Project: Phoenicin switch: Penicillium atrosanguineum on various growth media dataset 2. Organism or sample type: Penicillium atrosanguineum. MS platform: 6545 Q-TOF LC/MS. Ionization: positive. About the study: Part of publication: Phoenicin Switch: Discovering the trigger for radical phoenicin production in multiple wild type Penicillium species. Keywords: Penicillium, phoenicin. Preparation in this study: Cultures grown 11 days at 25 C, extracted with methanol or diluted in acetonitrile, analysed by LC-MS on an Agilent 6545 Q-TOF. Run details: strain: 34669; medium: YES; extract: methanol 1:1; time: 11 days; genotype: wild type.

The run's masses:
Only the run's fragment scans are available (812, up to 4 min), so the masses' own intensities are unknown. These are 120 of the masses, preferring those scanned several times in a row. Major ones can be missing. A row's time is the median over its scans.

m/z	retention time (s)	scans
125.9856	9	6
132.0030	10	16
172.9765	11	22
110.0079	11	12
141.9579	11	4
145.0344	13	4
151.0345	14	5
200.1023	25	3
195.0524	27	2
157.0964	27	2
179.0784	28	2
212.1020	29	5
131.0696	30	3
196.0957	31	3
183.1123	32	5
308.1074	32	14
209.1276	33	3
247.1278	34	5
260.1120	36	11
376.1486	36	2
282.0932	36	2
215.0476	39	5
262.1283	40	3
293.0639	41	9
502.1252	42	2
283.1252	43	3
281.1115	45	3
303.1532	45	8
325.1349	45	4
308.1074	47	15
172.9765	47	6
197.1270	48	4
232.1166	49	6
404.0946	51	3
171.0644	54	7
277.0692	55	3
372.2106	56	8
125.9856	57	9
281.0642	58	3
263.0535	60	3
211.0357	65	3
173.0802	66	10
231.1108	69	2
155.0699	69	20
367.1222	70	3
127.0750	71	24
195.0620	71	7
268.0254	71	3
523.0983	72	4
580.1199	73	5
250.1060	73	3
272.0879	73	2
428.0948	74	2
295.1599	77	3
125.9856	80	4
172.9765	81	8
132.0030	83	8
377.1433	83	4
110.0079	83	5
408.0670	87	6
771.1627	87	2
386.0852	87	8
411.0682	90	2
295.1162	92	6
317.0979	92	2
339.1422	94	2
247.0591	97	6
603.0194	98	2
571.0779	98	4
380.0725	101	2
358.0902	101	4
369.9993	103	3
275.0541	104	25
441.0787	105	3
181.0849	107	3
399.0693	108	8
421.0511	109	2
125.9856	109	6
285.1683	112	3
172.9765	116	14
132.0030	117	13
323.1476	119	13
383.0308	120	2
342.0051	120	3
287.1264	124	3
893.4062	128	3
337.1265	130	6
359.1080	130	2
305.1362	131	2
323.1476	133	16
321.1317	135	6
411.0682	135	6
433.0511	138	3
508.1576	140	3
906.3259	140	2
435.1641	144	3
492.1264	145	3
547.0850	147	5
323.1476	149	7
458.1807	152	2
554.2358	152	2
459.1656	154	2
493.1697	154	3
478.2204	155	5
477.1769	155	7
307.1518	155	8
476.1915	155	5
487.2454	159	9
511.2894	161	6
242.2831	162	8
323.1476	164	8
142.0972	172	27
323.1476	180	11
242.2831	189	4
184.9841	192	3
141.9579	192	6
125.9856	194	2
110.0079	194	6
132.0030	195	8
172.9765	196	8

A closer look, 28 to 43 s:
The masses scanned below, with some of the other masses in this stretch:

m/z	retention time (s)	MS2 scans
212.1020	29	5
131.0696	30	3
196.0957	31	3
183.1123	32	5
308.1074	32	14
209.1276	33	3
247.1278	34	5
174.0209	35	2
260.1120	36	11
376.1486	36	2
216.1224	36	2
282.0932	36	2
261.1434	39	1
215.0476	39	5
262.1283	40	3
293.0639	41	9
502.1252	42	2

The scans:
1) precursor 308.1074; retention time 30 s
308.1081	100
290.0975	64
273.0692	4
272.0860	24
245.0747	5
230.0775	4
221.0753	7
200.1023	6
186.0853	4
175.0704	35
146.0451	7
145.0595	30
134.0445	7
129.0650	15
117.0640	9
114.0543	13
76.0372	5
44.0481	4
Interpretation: Likely Aspergillomarasmine A, NC(CNC(CNC(CC(=O)O)C(=O)O)C(=O)O)C(=O)O (C10H17N3O8, [M+H]+). Class: Carboxylic acids and derivatives.
Ranked candidates for C10H17N3O8 [M+H]+:
  Aspergillomarasmine A, NC(CNC(CNC(CC(=O)O)C(=O)O)C(=O)O)C(=O)O (0.72)
  not listed (0.28)
Annotated peaks:
  m/z 44.0481 C2H6N+
  m/z 76.0372 C2H6NO2+
  m/z 114.0543 C5H8NO2+
  m/z 117.0640 C4H9N2O2+
  m/z 129.0650 C5H9N2O2+
  m/z 134.0445 C4H8NO4+ (*NC(CC(=O)O)C(=O)O)
  m/z 145.0595 C5H9N2O3+
  m/z 146.0451 C5H8NO4+ (*CNC(CC(=O)O)C(=O)O)
  m/z 175.0704 C6H11N2O4+ (*CC(NCC(N)C(=O)O)C(=O)O)
  m/z 186.0853 C7H12N3O3+
  m/z 200.1023 C8H14N3O3+
  m/z 221.0753 C7H13N2O6+ (*NC(CNC(CC(=O)O)C(=O)O)C(=O)O)
  m/z 230.0775 C8H12N3O5+ (loss of C2H6O3)
  m/z 245.0747 C9H13N2O6+ (loss of CH5NO2)
  m/z 272.0860 C10H14N3O6+ (loss of 2 H2O)
  m/z 273.0692 C10H13N2O7+ (loss of H2O + NH3)
  m/z 290.0975 C10H16N3O7+ (loss of H2O)
  m/z 308.1081 precursor

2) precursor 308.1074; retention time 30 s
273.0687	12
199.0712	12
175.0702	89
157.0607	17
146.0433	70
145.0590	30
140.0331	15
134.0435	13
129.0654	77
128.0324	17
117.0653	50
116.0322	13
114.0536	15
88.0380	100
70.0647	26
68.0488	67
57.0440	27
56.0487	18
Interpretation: Composition C10H18N3O8+; not identified further. Class: Carboxylic acids and derivatives.
Annotated peaks:
  m/z 56.0487 C3H6N+
  m/z 57.0440 C2H5N2+
  m/z 68.0488 C4H6N+
  m/z 70.0647 C4H8N+
  m/z 88.0380 C3H6NO2+
  m/z 114.0536 C5H8NO2+
  m/z 116.0322 C4H6NO3+
  m/z 117.0653 C4H9N2O2+
  m/z 128.0324 C5H6NO3+
  m/z 129.0654 C5H9N2O2+
  m/z 134.0435 C4H8NO4+
  m/z 140.0331 C6H6NO3+
  m/z 145.0590 C5H9N2O3+
  m/z 146.0433 C5H8NO4+
  m/z 157.0607 C6H9N2O3+
  m/z 175.0702 C6H11N2O4+
  m/z 199.0712 C8H11N2O4+
  m/z 273.0687 C10H13N2O7+ (loss of H2O + NH3)

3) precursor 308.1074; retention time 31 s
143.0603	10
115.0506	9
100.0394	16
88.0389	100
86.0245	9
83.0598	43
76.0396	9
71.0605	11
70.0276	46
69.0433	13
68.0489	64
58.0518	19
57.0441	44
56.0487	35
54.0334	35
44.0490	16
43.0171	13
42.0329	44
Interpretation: Ion C10H18N3O8+, likely [M+H]+ of C10H17N3O8; structure open. Class: Carboxylic acids and derivatives.
Ranked candidates for C10H17N3O8 [M+H]+:
  Aspergillomarasmine A, NC(CNC(CNC(CC(=O)O)C(=O)O)C(=O)O)C(=O)O (0.44)
  NC(CNCC(N)C(C(=O)O)C(=O)O)C(C(=O)O)C(=O)O (0.04)
  not listed (0.52)
Annotated peaks:
  m/z 42.0329 C2H4N+
  m/z 43.0171 C2H3O+
  m/z 44.0490 C2H6N+
  m/z 54.0334 C3H4N+
  m/z 56.0487 C3H6N+
  m/z 57.0441 C2H5N2+
  m/z 68.0489 C4H6N+
  m/z 69.0433 C3H5N2+
  m/z 70.0276 C3H4NO+
  m/z 71.0605 C3H7N2+
  m/z 76.0396 C2H6NO2+
  m/z 83.0598 C4H7N2+
  m/z 86.0245 C3H4NO2+
  m/z 88.0389 C3H6NO2+
  m/z 100.0394 C4H6NO2+
  m/z 115.0506 C4H7N2O2+
  m/z 143.0603 C9H7N2+

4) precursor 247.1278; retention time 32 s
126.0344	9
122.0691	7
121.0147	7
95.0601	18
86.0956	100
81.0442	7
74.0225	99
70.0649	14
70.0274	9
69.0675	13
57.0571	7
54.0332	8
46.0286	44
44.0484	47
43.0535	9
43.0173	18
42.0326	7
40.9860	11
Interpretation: Ion C10H19N2O5+, likely [M+H]+ of C10H18N2O5; structure open.
Ranked candidates for C10H18N2O5 [M+H]+:
  beta-Aspartylleucine, CC(C)CC(NC(=O)CC(N)C(=O)O)C(=O)O (0.38)
  Leu-Asp, CC(C)CC(N)C(=O)NC(CC(=O)O)C(=O)O (0.04)
  not listed (0.58)
Annotated peaks:
  m/z 42.0326 C2H4N+
  m/z 43.0173 C2H3O+
  m/z 43.0535 C3H7+
  m/z 44.0484 C2H6N+
  m/z 46.0286 CH4NO+
  m/z 54.0332 C3H4N+
  m/z 70.0274 C3H4NO+
  m/z 70.0649 C4H8N+
  m/z 74.0225 C2H4NO2+
  m/z 81.0442 C4H5N2+
  m/z 86.0956 C5H12N+
  m/z 95.0601 C5H7N2+

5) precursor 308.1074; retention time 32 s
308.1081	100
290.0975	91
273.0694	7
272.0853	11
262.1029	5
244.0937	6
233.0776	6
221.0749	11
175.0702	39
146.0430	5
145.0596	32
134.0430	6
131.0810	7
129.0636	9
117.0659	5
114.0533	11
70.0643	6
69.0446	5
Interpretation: Likely Aspergillomarasmine A, NC(CNC(CNC(CC(=O)O)C(=O)O)C(=O)O)C(=O)O (C10H17N3O8, [M+H]+). Class: Carboxylic acids and derivatives.
Ranked candidates for C10H17N3O8 [M+H]+:
  Aspergillomarasmine A, NC(CNC(CNC(CC(=O)O)C(=O)O)C(=O)O)C(=O)O (0.71)
  not listed (0.29)
Annotated peaks:
  m/z 69.0446 C3H5N2+
  m/z 70.0643 C4H8N+
  m/z 114.0533 C5H8NO2+
  m/z 117.0659 C4H9N2O2+
  m/z 129.0636 C5H9N2O2+
  m/z 131.0810 C5H11N2O2+
  m/z 134.0430 C4H8NO4+ (*NC(CC(=O)O)C(=O)O)
  m/z 145.0596 C5H9N2O3+
  m/z 146.0430 C5H8NO4+ (*CNC(CC(=O)O)C(=O)O)
  m/z 175.0702 C6H11N2O4+ (*CC(NCC(N)C(=O)O)C(=O)O)
  m/z 221.0749 C7H13N2O6+ (*NC(CNC(CC(=O)O)C(=O)O)C(=O)O)
  m/z 233.0776 C8H13N2O6+ (*CNC(CNC(CC(=O)O)C(=O)O)C(=O)O)
  m/z 244.0937 C9H14N3O5+ (loss of CH2O2 + H2O)
  m/z 262.1029 C9H16N3O6+ (loss of CH2O2)
  m/z 272.0853 C10H14N3O6+ (loss of 2 H2O)
  m/z 273.0694 C10H13N2O7+ (loss of H2O + NH3)
  m/z 290.0975 C10H16N3O7+ (loss of H2O)
  m/z 308.1081 precursor

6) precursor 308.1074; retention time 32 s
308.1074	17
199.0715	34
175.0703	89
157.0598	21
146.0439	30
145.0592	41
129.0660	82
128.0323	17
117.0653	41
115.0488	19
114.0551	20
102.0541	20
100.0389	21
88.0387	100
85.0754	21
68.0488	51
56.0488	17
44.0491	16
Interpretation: [M+H]+ of C10H17N3O8; best candidate, uncertain: Aspergillomarasmine A, NC(CNC(CNC(CC(=O)O)C(=O)O)C(=O)O)C(=O)O.
Ranked candidates for C10H17N3O8 [M+H]+:
  Aspergillomarasmine A, NC(CNC(CNC(CC(=O)O)C(=O)O)C(=O)O)C(=O)O (0.59)
  NC(CN(CC(=O)O)CC(=O)O)N(CC(=O)O)CC(=O)O (0.04)
  not listed (0.37)
Annotated peaks:
  m/z 44.0491 C2H6N+
  m/z 56.0488 C3H6N+
  m/z 68.0488 C4H6N+
  m/z 85.0754 C4H9N2+
  m/z 88.0387 C3H6NO2+
  m/z 100.0389 C4H6NO2+
  m/z 102.0541 C4H8NO2+
  m/z 114.0551 C5H8NO2+
  m/z 115.0488 C4H7N2O2+
  m/z 117.0653 C4H9N2O2+
  m/z 128.0323 C5H6NO3+
  m/z 129.0660 C5H9N2O2+
  m/z 145.0592 C5H9N2O3+
  m/z 146.0439 C5H8NO4+
  m/z 157.0598 C6H9N2O3+
  m/z 175.0703 C6H11N2O4+
  m/z 199.0715 C8H11N2O4+
  m/z 308.1074 precursor

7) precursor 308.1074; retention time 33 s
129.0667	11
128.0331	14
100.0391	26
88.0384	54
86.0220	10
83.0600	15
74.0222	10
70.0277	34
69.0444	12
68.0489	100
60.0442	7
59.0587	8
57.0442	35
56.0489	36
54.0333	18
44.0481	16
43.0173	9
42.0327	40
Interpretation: Ion C10H18N3O8+, likely [M+H]+ of C10H17N3O8; structure open.
Ranked candidates for C10H17N3O8 [M+H]+:
  Aspergillomarasmine A, NC(CNC(CNC(CC(=O)O)C(=O)O)C(=O)O)C(=O)O (0.44)
  NC(CNCC(N)C(C(=O)O)C(=O)O)C(C(=O)O)C(=O)O (0.04)
  not listed (0.52)
Annotated peaks:
  m/z 42.0327 C2H4N+
  m/z 43.0173 C2H3O+
  m/z 44.0481 C2H6N+
  m/z 54.0333 C3H4N+
  m/z 56.0489 C3H6N+
  m/z 57.0442 C2H5N2+
  m/z 59.0587 C2H7N2+
  m/z 60.0442 C2H6NO+
  m/z 68.0489 C4H6N+
  m/z 69.0444 C3H5N2+
  m/z 70.0277 C3H4NO+
  m/z 74.0222 C2H4NO2+
  m/z 83.0600 C4H7N2+
  m/z 86.0220 C3H4NO2+
  m/z 88.0384 C3H6NO2+
  m/z 100.0391 C4H6NO2+
  m/z 128.0331 C5H6NO3+
  m/z 129.0667 C5H9N2O2+

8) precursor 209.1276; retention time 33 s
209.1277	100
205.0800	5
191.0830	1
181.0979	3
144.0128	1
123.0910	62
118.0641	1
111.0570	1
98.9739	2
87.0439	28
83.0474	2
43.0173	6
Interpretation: Composition C11H17N2O2+; not identified further.
Ranked candidates for C11H17N2O2 [M]+:
  CC(=O)OCC[n+]1ccc(N(C)C)cc1 (in silico) (0.13)
  CN(C)c1cc[n+](CCCC(=O)O)cc1 (in silico) (0.03)
  not listed (0.84)
Annotated peaks:
  m/z 43.0173 C2H3O+
  m/z 87.0439 C4H7O2+
  m/z 123.0910 C7H11N2+ (loss of C4H6O2)
  m/z 181.0979 C9H13N2O2+ (loss of C2H4)
  m/z 209.1277 precursor

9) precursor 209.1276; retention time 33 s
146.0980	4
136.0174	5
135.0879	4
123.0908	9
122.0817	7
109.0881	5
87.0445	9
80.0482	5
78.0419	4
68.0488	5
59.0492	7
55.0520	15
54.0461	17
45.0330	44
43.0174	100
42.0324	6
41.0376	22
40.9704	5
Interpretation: Composition C11H17N2O2+; not identified further.
Annotated peaks:
  m/z 41.0376 C3H5+
  m/z 42.0324 C2H4N+
  m/z 43.0174 C2H3O+
  m/z 45.0330 C2H5O+
  m/z 59.0492 C3H7O+
  m/z 68.0488 C4H6N+
  m/z 80.0482 C5H6N+
  m/z 87.0445 C4H7O2+
  m/z 123.0908 C7H11N2+ (loss of C4H6O2)

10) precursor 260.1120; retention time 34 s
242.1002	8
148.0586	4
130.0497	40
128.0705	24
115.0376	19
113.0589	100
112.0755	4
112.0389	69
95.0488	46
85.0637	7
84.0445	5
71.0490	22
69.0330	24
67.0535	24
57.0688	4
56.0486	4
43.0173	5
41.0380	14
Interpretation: Best ion formula, uncertain: C11H18NO6+.
Annotated peaks:
  m/z 41.0380 C3H5+
  m/z 43.0173 C2H3O+
  m/z 67.0535 C5H7+
  m/z 69.0330 C4H5O+
  m/z 71.0490 C4H7O+
  m/z 84.0445 C4H6NO+
  m/z 85.0637 C5H9O+
  m/z 95.0488 C6H7O+
  m/z 112.0389 C5H6NO2+
  m/z 113.0589 C6H9O2+
  m/z 115.0376 C5H7O3+
  m/z 128.0705 C6H10NO2+
  m/z 130.0497 C5H8NO3+
  m/z 242.1002 C11H16NO5+ (loss of H2O)

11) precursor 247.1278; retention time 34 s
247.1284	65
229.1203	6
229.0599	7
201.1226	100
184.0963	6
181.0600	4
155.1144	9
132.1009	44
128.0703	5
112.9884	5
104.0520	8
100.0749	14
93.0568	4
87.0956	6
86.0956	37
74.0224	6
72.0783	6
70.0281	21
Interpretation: Ion C10H19N2O5+, likely [M+H]+ of C10H18N2O5; structure open.
Ranked candidates for C10H18N2O5 [M+H]+:
  Asp-Ile, CCC(C)C(NC(=O)C(N)CC(=O)O)C(=O)O (0.10)
  beta-Aspartylleucine, CC(C)CC(NC(=O)CC(N)C(=O)O)C(=O)O (0.04)
  aspartylleucine, CC(C)CC(NC(=O)C(N)CC(=O)O)C(=O)O (0.03)
  not listed (0.83)
Annotated peaks:
  m/z 70.0281 C3H4NO+
  m/z 74.0224 C2H4NO2+
  m/z 86.0956 C5H12N+
  m/z 100.0749 C5H10NO+
  m/z 112.9884 C4HO4+
  m/z 128.0703 C6H10NO2+
  m/z 132.1009 C6H14NO2+
  m/z 181.0600 C8H9N2O3+
  m/z 184.0963 C9H14NO3+ (loss of CH5NO2)
  m/z 201.1226 C9H17N2O3+ (loss of CH2O2)
  m/z 229.1203 C10H17N2O4+ (loss of H2O)
  m/z 247.1284 precursor

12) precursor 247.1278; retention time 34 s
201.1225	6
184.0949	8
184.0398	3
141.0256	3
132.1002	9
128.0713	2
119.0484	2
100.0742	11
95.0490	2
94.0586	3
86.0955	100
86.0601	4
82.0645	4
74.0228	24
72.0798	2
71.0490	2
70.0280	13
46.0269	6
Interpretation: Ion C10H19N2O5+, likely [M+H]+ of C10H18N2O5; structure open.
Ranked candidates for C10H18N2O5 [M+H]+:
  beta-Aspartylleucine, CC(C)CC(NC(=O)CC(N)C(=O)O)C(=O)O (0.50)
  not listed (0.50)
Annotated peaks:
  m/z 46.0269 CH4NO+
  m/z 70.0280 C3H4NO+
  m/z 74.0228 C2H4NO2+
  m/z 86.0955 C5H12N+
  m/z 100.0742 C5H10NO+
  m/z 132.1002 C6H14NO2+
  m/z 184.0949 C9H14NO3+ (loss of CH5NO2)
  m/z 201.1225 C9H17N2O3+ (loss of CH2O2)

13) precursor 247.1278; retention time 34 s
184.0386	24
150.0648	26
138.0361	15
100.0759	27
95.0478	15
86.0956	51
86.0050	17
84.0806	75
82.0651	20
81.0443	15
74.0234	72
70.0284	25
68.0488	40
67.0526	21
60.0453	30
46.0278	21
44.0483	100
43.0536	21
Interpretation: Ion C10H19N2O5+, likely [M+H]+ of C10H18N2O5; structure open. This scan alone may not settle the call.
Ranked candidates for C10H18N2O5 [M+H]+:
  beta-Aspartylleucine, CC(C)CC(NC(=O)CC(N)C(=O)O)C(=O)O (0.38)
  Asp-Ile, CCC(C)C(NC(=O)C(N)CC(=O)O)C(=O)O (0.03)
  not listed (0.59)
Annotated peaks:
  m/z 43.0536 C3H7+
  m/z 44.0483 C2H6N+
  m/z 46.0278 CH4NO+
  m/z 60.0453 C2H6NO+
  m/z 67.0526 C5H7+
  m/z 68.0488 C4H6N+
  m/z 70.0284 C3H4NO+
  m/z 74.0234 C2H4NO2+
  m/z 81.0443 C4H5N2+
  m/z 82.0651 C5H8N+
  m/z 84.0806 C5H10N+
  m/z 86.0956 C5H12N+
  m/z 95.0478 C6H7O+
  m/z 100.0759 C5H10NO+

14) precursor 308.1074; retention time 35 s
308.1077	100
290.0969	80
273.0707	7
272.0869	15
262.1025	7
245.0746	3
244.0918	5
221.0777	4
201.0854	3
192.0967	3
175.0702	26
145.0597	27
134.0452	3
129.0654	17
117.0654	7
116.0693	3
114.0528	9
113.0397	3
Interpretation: Likely Aspergillomarasmine A, NC(CNC(CNC(CC(=O)O)C(=O)O)C(=O)O)C(=O)O (C10H17N3O8, [M+H]+).
Ranked candidates for C10H17N3O8 [M+H]+:
  Aspergillomarasmine A, NC(CNC(CNC(CC(=O)O)C(=O)O)C(=O)O)C(=O)O (0.71)
  not listed (0.29)
Annotated peaks:
  m/z 114.0528 C5H8NO2+
  m/z 117.0654 C4H9N2O2+
  m/z 129.0654 C5H9N2O2+
  m/z 134.0452 C4H8NO4+ (*NC(CC(=O)O)C(=O)O)
  m/z 145.0597 C5H9N2O3+
  m/z 175.0702 C6H11N2O4+ (*CC(NCC(N)C(=O)O)C(=O)O)
  m/z 192.0967 C6H14N3O4+ (*NCC(NCC(N)C(=O)O)C(=O)O)
  m/z 201.0854 C8H13N2O4+
  m/z 221.0777 C7H13N2O6+ (*NC(CNC(CC(=O)O)C(=O)O)C(=O)O)
  m/z 244.0918 C9H14N3O5+ (loss of CH2O2 + H2O)
  m/z 245.0746 C9H13N2O6+ (loss of CH5NO2)
  m/z 262.1025 C9H16N3O6+ (loss of CH2O2)
  m/z 272.0869 C10H14N3O6+ (loss of 2 H2O)
  m/z 273.0707 C10H13N2O7+ (loss of H2O + NH3)
  m/z 290.0969 C10H16N3O7+ (loss of H2O)
  m/z 308.1077 precursor

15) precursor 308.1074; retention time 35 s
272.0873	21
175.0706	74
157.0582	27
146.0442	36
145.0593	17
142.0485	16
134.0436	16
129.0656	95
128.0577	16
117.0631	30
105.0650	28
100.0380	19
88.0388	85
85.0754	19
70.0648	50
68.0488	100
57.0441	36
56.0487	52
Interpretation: [M+H]+ of C10H17N3O8; best candidate, uncertain: Aspergillomarasmine A, NC(CNC(CNC(CC(=O)O)C(=O)O)C(=O)O)C(=O)O.
Ranked candidates for C10H17N3O8 [M+H]+:
  Aspergillomarasmine A, NC(CNC(CNC(CC(=O)O)C(=O)O)C(=O)O)C(=O)O (0.59)
  NC(CN(CC(=O)O)CC(=O)O)N(CC(=O)O)CC(=O)O (0.04)
  not listed (0.37)
Annotated peaks:
  m/z 56.0487 C3H6N+
  m/z 57.0441 C2H5N2+
  m/z 68.0488 C4H6N+
  m/z 70.0648 C4H8N+
  m/z 85.0754 C4H9N2+
  m/z 88.0388 C3H6NO2+
  m/z 100.0380 C4H6NO2+
  m/z 105.0650 C3H9N2O2+
  m/z 129.0656 C5H9N2O2+
  m/z 134.0436 C4H8NO4+
  m/z 142.0485 C6H8NO3+
  m/z 145.0593 C5H9N2O3+
  m/z 146.0442 C5H8NO4+
  m/z 175.0706 C6H11N2O4+
  m/z 272.0873 C10H14N3O6+ (loss of 2 H2O)

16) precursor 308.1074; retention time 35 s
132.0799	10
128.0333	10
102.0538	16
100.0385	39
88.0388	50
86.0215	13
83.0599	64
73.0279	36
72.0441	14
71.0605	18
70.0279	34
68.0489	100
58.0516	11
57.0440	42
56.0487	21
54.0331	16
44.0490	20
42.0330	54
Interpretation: Ion C10H18N3O8+, likely [M+H]+ of C10H17N3O8; structure open. Class: Carboxylic acids and derivatives.
Ranked candidates for C10H17N3O8 [M+H]+:
  Aspergillomarasmine A, NC(CNC(CNC(CC(=O)O)C(=O)O)C(=O)O)C(=O)O (0.44)
  NC(CNCC(N)C(C(=O)O)C(=O)O)C(C(=O)O)C(=O)O (0.04)
  not listed (0.52)
Annotated peaks:
  m/z 42.0330 C2H4N+
  m/z 44.0490 C2H6N+
  m/z 54.0331 C3H4N+
  m/z 56.0487 C3H6N+
  m/z 57.0440 C2H5N2+
  m/z 68.0489 C4H6N+
  m/z 70.0279 C3H4NO+
  m/z 71.0605 C3H7N2+
  m/z 72.0441 C3H6NO+
  m/z 73.0279 C3H5O2+
  m/z 83.0599 C4H7N2+
  m/z 88.0388 C3H6NO2+
  m/z 100.0385 C4H6NO2+
  m/z 102.0538 C4H8NO2+
  m/z 128.0333 C5H6NO3+
  m/z 132.0799 C9H10N+

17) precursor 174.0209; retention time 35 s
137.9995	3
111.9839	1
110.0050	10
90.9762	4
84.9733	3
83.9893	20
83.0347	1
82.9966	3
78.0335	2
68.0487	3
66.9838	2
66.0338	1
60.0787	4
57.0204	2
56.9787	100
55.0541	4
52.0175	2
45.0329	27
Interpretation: [M+H]+ of C6H7NO3S; best candidate, uncertain: 2-(1-hydroxyethyl)-1,3-thiazole-4-carboxylic acid, CC(O)c1nc(C(=O)O)cs1. This scan alone may not settle the call.
Ranked candidates for C6H7NO3S [M+H]+:
  2-(1-hydroxyethyl)-1,3-thiazole-4-carboxylic acid, CC(O)c1nc(C(=O)O)cs1 (0.62)
  not listed (0.38)
Annotated peaks:
  m/z 45.0329 C2H5O+
  m/z 56.9787 C2HS+
  m/z 83.9893 C3H2NS+ (loss of C3H6O3)
  m/z 110.0050 C5H4NS+ (loss of CH2O2 + H2O)

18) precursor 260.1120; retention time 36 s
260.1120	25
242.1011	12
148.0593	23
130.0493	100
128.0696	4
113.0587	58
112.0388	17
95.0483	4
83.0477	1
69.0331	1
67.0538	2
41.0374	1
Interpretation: Ion C11H18NO6+, likely [M+H]+ of C11H17NO6; structure open.
Annotated peaks:
  m/z 95.0483 C6H7O+
  m/z 112.0388 C5H6NO2+
  m/z 113.0587 C6H9O2+
  m/z 130.0493 C5H8NO3+
  m/z 148.0593 C5H10NO4+
  m/z 242.1011 C11H16NO5+ (loss of H2O)
  m/z 260.1120 precursor

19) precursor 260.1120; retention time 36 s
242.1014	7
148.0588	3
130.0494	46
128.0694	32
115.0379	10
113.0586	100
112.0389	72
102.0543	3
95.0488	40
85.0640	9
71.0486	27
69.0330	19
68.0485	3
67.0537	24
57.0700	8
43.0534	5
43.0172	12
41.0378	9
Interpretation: Best ion formula, uncertain: C11H18NO6+.
Annotated peaks:
  m/z 41.0378 C3H5+
  m/z 43.0172 C2H3O+
  m/z 43.0534 C3H7+
  m/z 57.0700 C4H9+
  m/z 67.0537 C5H7+
  m/z 69.0330 C4H5O+
  m/z 71.0486 C4H7O+
  m/z 85.0640 C5H9O+
  m/z 95.0488 C6H7O+
  m/z 112.0389 C5H6NO2+
  m/z 113.0586 C6H9O2+
  m/z 115.0379 C5H7O3+
  m/z 128.0694 C6H10NO2+
  m/z 130.0494 C5H8NO3+
  m/z 242.1014 C11H16NO5+ (loss of H2O)

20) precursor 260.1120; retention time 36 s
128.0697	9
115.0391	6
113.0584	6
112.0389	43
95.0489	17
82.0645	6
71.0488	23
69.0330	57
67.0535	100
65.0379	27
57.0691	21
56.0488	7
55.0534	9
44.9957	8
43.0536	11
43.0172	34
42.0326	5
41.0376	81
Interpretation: Best ion formula, uncertain: C11H18NO6+.
Annotated peaks:
  m/z 41.0376 C3H5+
  m/z 42.0326 C2H4N+
  m/z 43.0172 C2H3O+
  m/z 43.0536 C3H7+
  m/z 44.9957 CHO2+
  m/z 55.0534 C4H7+
  m/z 56.0488 C3H6N+
  m/z 57.0691 C4H9+
  m/z 65.0379 C5H5+
  m/z 67.0535 C5H7+
  m/z 69.0330 C4H5O+
  m/z 71.0488 C4H7O+
  m/z 82.0645 C5H8N+
  m/z 95.0489 C6H7O+
  m/z 112.0389 C5H6NO2+
  m/z 113.0584 C6H9O2+
  m/z 115.0391 C5H7O3+
  m/z 128.0697 C6H10NO2+

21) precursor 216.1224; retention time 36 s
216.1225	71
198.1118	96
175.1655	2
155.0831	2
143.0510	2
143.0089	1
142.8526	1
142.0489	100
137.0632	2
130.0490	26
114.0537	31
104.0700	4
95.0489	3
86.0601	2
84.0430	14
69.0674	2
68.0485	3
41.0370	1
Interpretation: Ion C10H18NO4+, likely [M+H]+ of C10H17NO4; structure open.
Ranked candidates for C10H17NO4 [M+H]+:
  CC(C)(O)CCN1C(=O)CCC1C(=O)O (0.24)
  1-(5-hydroxypentyl)-5-oxopyrrolidine-2-carboxylic acid, O=C(O)C1CCC(=O)N1CCCCCO (0.06)
  not listed (0.70)
Annotated peaks:
  m/z 84.0430 C4H6NO+
  m/z 114.0537 C5H8NO2+
  m/z 130.0490 C5H8NO3+ (loss of C5H10O)
  m/z 142.0489 C6H8NO3+ (loss of C4H10O)
  m/z 198.1118 C10H16NO3+ (loss of H2O)
  m/z 216.1225 precursor

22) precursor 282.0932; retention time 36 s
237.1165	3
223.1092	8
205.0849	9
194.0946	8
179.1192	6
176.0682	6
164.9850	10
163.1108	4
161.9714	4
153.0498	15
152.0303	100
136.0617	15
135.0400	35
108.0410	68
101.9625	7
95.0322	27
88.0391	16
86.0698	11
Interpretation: Comes out with scan 18, and together they fit one molecule, C11H17NO6, as [M+H]+ there and [M+Na]+ here. The ion is then C11H17NNaO6+.
Annotated peaks:
  m/z 88.0391 C3H6NO2+
  m/z 95.0322 C2H7O4+
  m/z 108.0410 C4H7NNaO+
  m/z 135.0400 C6H8NaO2+
  m/z 136.0617 C4H10NO4+
  m/z 152.0303 C5H7NNaO3+
  m/z 205.0849 C10H14NaO3+ (loss of CH3NO3)

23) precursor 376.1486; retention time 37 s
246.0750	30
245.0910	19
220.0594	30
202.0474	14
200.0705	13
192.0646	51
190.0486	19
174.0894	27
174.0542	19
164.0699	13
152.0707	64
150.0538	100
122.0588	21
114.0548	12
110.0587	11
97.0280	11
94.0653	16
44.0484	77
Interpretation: Formula candidates: C18H22N3O6+, score 0.36. Low-mass fragments fit 44.0484 C2H6N+.

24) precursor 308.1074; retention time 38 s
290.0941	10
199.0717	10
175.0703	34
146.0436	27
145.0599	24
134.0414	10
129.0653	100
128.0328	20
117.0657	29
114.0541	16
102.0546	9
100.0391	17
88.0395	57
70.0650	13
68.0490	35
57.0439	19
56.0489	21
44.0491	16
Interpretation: [M+H]+ of C10H17N3O8; best candidate, uncertain: Aspergillomarasmine A, NC(CNC(CNC(CC(=O)O)C(=O)O)C(=O)O)C(=O)O. Class: Carboxylic acids and derivatives.
Ranked candidates for C10H17N3O8 [M+H]+:
  Aspergillomarasmine A, NC(CNC(CNC(CC(=O)O)C(=O)O)C(=O)O)C(=O)O (0.58)
  NC(CN(CC(=O)O)CC(=O)O)N(CC(=O)O)CC(=O)O (0.04)
  not listed (0.38)
Annotated peaks:
  m/z 44.0491 C2H6N+
  m/z 56.0489 C3H6N+
  m/z 57.0439 C2H5N2+
  m/z 68.0490 C4H6N+
  m/z 70.0650 C4H8N+
  m/z 88.0395 C3H6NO2+
  m/z 100.0391 C4H6NO2+
  m/z 102.0546 C4H8NO2+
  m/z 114.0541 C5H8NO2+
  m/z 117.0657 C4H9N2O2+
  m/z 128.0328 C5H6NO3+
  m/z 129.0653 C5H9N2O2+
  m/z 145.0599 C5H9N2O3+
  m/z 146.0436 C5H8NO4+
  m/z 175.0703 C6H11N2O4+
  m/z 199.0717 C8H11N2O4+
  m/z 290.0941 C10H16N3O7+ (loss of H2O)

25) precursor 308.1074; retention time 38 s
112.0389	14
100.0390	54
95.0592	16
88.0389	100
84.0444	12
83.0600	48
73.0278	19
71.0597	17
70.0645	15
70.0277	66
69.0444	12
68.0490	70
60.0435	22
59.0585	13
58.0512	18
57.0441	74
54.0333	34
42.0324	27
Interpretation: Ion C10H18N3O8+, likely [M+H]+ of C10H17N3O8; structure open. Class: Carboxylic acids and derivatives.
Ranked candidates for C10H17N3O8 [M+H]+:
  Aspergillomarasmine A, NC(CNC(CNC(CC(=O)O)C(=O)O)C(=O)O)C(=O)O (0.44)
  NC(CNCC(N)C(C(=O)O)C(=O)O)C(C(=O)O)C(=O)O (0.04)
  not listed (0.52)
Annotated peaks:
  m/z 42.0324 C2H4N+
  m/z 54.0333 C3H4N+
  m/z 57.0441 C2H5N2+
  m/z 59.0585 C2H7N2+
  m/z 60.0435 C2H6NO+
  m/z 68.0490 C4H6N+
  m/z 69.0444 C3H5N2+
  m/z 70.0277 C3H4NO+
  m/z 70.0645 C4H8N+
  m/z 71.0597 C3H7N2+
  m/z 73.0278 C3H5O2+
  m/z 83.0600 C4H7N2+
  m/z 84.0444 C4H6NO+
  m/z 88.0389 C3H6NO2+
  m/z 95.0592 C5H7N2+
  m/z 100.0390 C4H6NO2+
  m/z 112.0389 C5H6NO2+

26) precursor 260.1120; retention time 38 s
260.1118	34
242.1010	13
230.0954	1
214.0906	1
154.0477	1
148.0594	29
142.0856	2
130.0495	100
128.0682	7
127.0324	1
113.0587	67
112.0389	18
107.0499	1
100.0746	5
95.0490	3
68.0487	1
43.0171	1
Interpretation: Ion C11H18NO6+, likely [M+H]+ of C11H17NO6; structure open.
Annotated peaks:
  m/z 100.0746 C5H10NO+
  m/z 112.0389 C5H6NO2+
  m/z 113.0587 C6H9O2+
  m/z 130.0495 C5H8NO3+
  m/z 148.0594 C5H10NO4+
  m/z 242.1010 C11H16NO5+ (loss of H2O)
  m/z 260.1118 precursor

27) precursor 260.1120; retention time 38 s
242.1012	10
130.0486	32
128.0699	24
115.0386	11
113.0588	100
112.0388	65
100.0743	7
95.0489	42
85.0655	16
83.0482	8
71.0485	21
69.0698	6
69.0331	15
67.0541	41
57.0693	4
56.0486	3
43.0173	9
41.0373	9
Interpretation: Best ion formula, uncertain: C11H18NO6+.
Annotated peaks:
  m/z 41.0373 C3H5+
  m/z 43.0173 C2H3O+
  m/z 57.0693 C4H9+
  m/z 67.0541 C5H7+
  m/z 69.0331 C4H5O+
  m/z 69.0698 C5H9+
  m/z 71.0485 C4H7O+
  m/z 83.0482 C5H7O+
  m/z 85.0655 C5H9O+
  m/z 95.0489 C6H7O+
  m/z 100.0743 C5H10NO+
  m/z 112.0388 C5H6NO2+
  m/z 113.0588 C6H9O2+
  m/z 115.0386 C5H7O3+
  m/z 128.0699 C6H10NO2+
  m/z 130.0486 C5H8NO3+
  m/z 242.1012 C11H16NO5+ (loss of H2O)

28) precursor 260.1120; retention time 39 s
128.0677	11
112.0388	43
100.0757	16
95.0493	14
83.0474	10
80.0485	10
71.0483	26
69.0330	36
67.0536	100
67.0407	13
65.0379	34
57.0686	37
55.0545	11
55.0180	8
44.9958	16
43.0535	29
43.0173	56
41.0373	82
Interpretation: Best ion formula, uncertain: C11H18NO6+.
Annotated peaks:
  m/z 41.0373 C3H5+
  m/z 43.0173 C2H3O+
  m/z 43.0535 C3H7+
  m/z 44.9958 CHO2+
  m/z 55.0180 C3H3O+
  m/z 55.0545 C4H7+
  m/z 57.0686 C4H9+
  m/z 65.0379 C5H5+
  m/z 67.0536 C5H7+
  m/z 69.0330 C4H5O+
  m/z 71.0483 C4H7O+
  m/z 80.0485 C5H6N+
  m/z 83.0474 C5H7O+
  m/z 95.0493 C6H7O+
  m/z 100.0757 C5H10NO+
  m/z 112.0388 C5H6NO2+

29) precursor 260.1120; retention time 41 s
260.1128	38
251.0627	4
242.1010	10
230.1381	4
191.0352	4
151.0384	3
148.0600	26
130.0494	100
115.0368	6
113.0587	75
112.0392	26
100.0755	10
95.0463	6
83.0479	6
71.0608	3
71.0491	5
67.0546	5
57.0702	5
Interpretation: Ion C11H18NO6+, likely [M+H]+ of C11H17NO6; structure open.
Annotated peaks:
  m/z 57.0702 C4H9+
  m/z 67.0546 C5H7+
  m/z 71.0491 C4H7O+
  m/z 83.0479 C5H7O+
  m/z 100.0755 C5H10NO+
  m/z 112.0392 C5H6NO2+
  m/z 113.0587 C6H9O2+
  m/z 115.0368 C5H7O3+
  m/z 130.0494 C5H8NO3+
  m/z 148.0600 C5H10NO4+
  m/z 242.1010 C11H16NO5+ (loss of H2O)
  m/z 260.1128 precursor

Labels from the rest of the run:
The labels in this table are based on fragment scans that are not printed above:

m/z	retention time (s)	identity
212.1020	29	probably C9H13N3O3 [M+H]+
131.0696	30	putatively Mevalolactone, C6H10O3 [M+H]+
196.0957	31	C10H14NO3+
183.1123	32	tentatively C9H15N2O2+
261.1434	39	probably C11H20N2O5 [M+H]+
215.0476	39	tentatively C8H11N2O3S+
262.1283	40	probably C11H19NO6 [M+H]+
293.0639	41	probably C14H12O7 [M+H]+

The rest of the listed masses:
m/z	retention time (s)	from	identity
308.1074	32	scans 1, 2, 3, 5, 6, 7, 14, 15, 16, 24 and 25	likely Aspergillomarasmine A, C10H17N3O8 [M+H]+
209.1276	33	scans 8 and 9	C11H17N2O2+
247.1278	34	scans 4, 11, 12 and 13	probably C10H18N2O5 [M+H]+
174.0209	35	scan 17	tentatively 2-(1-hydroxyethyl)-1,3-thiazole-4-carboxylic acid, C6H7NO3S [M+H]+
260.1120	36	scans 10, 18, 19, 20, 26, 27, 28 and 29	probably C11H17NO6 [M+H]+
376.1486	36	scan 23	unknown
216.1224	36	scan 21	probably C10H17NO4 [M+H]+
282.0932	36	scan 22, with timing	probably [M+Na]+ of the molecule that gives 260.1120 (C11H17NO6)
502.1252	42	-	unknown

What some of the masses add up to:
- At 36 s, 2 masses probably come from one molecule, C11H17NO6: 260.1120 [M+H]+ and 282.0932 [M+Na]+.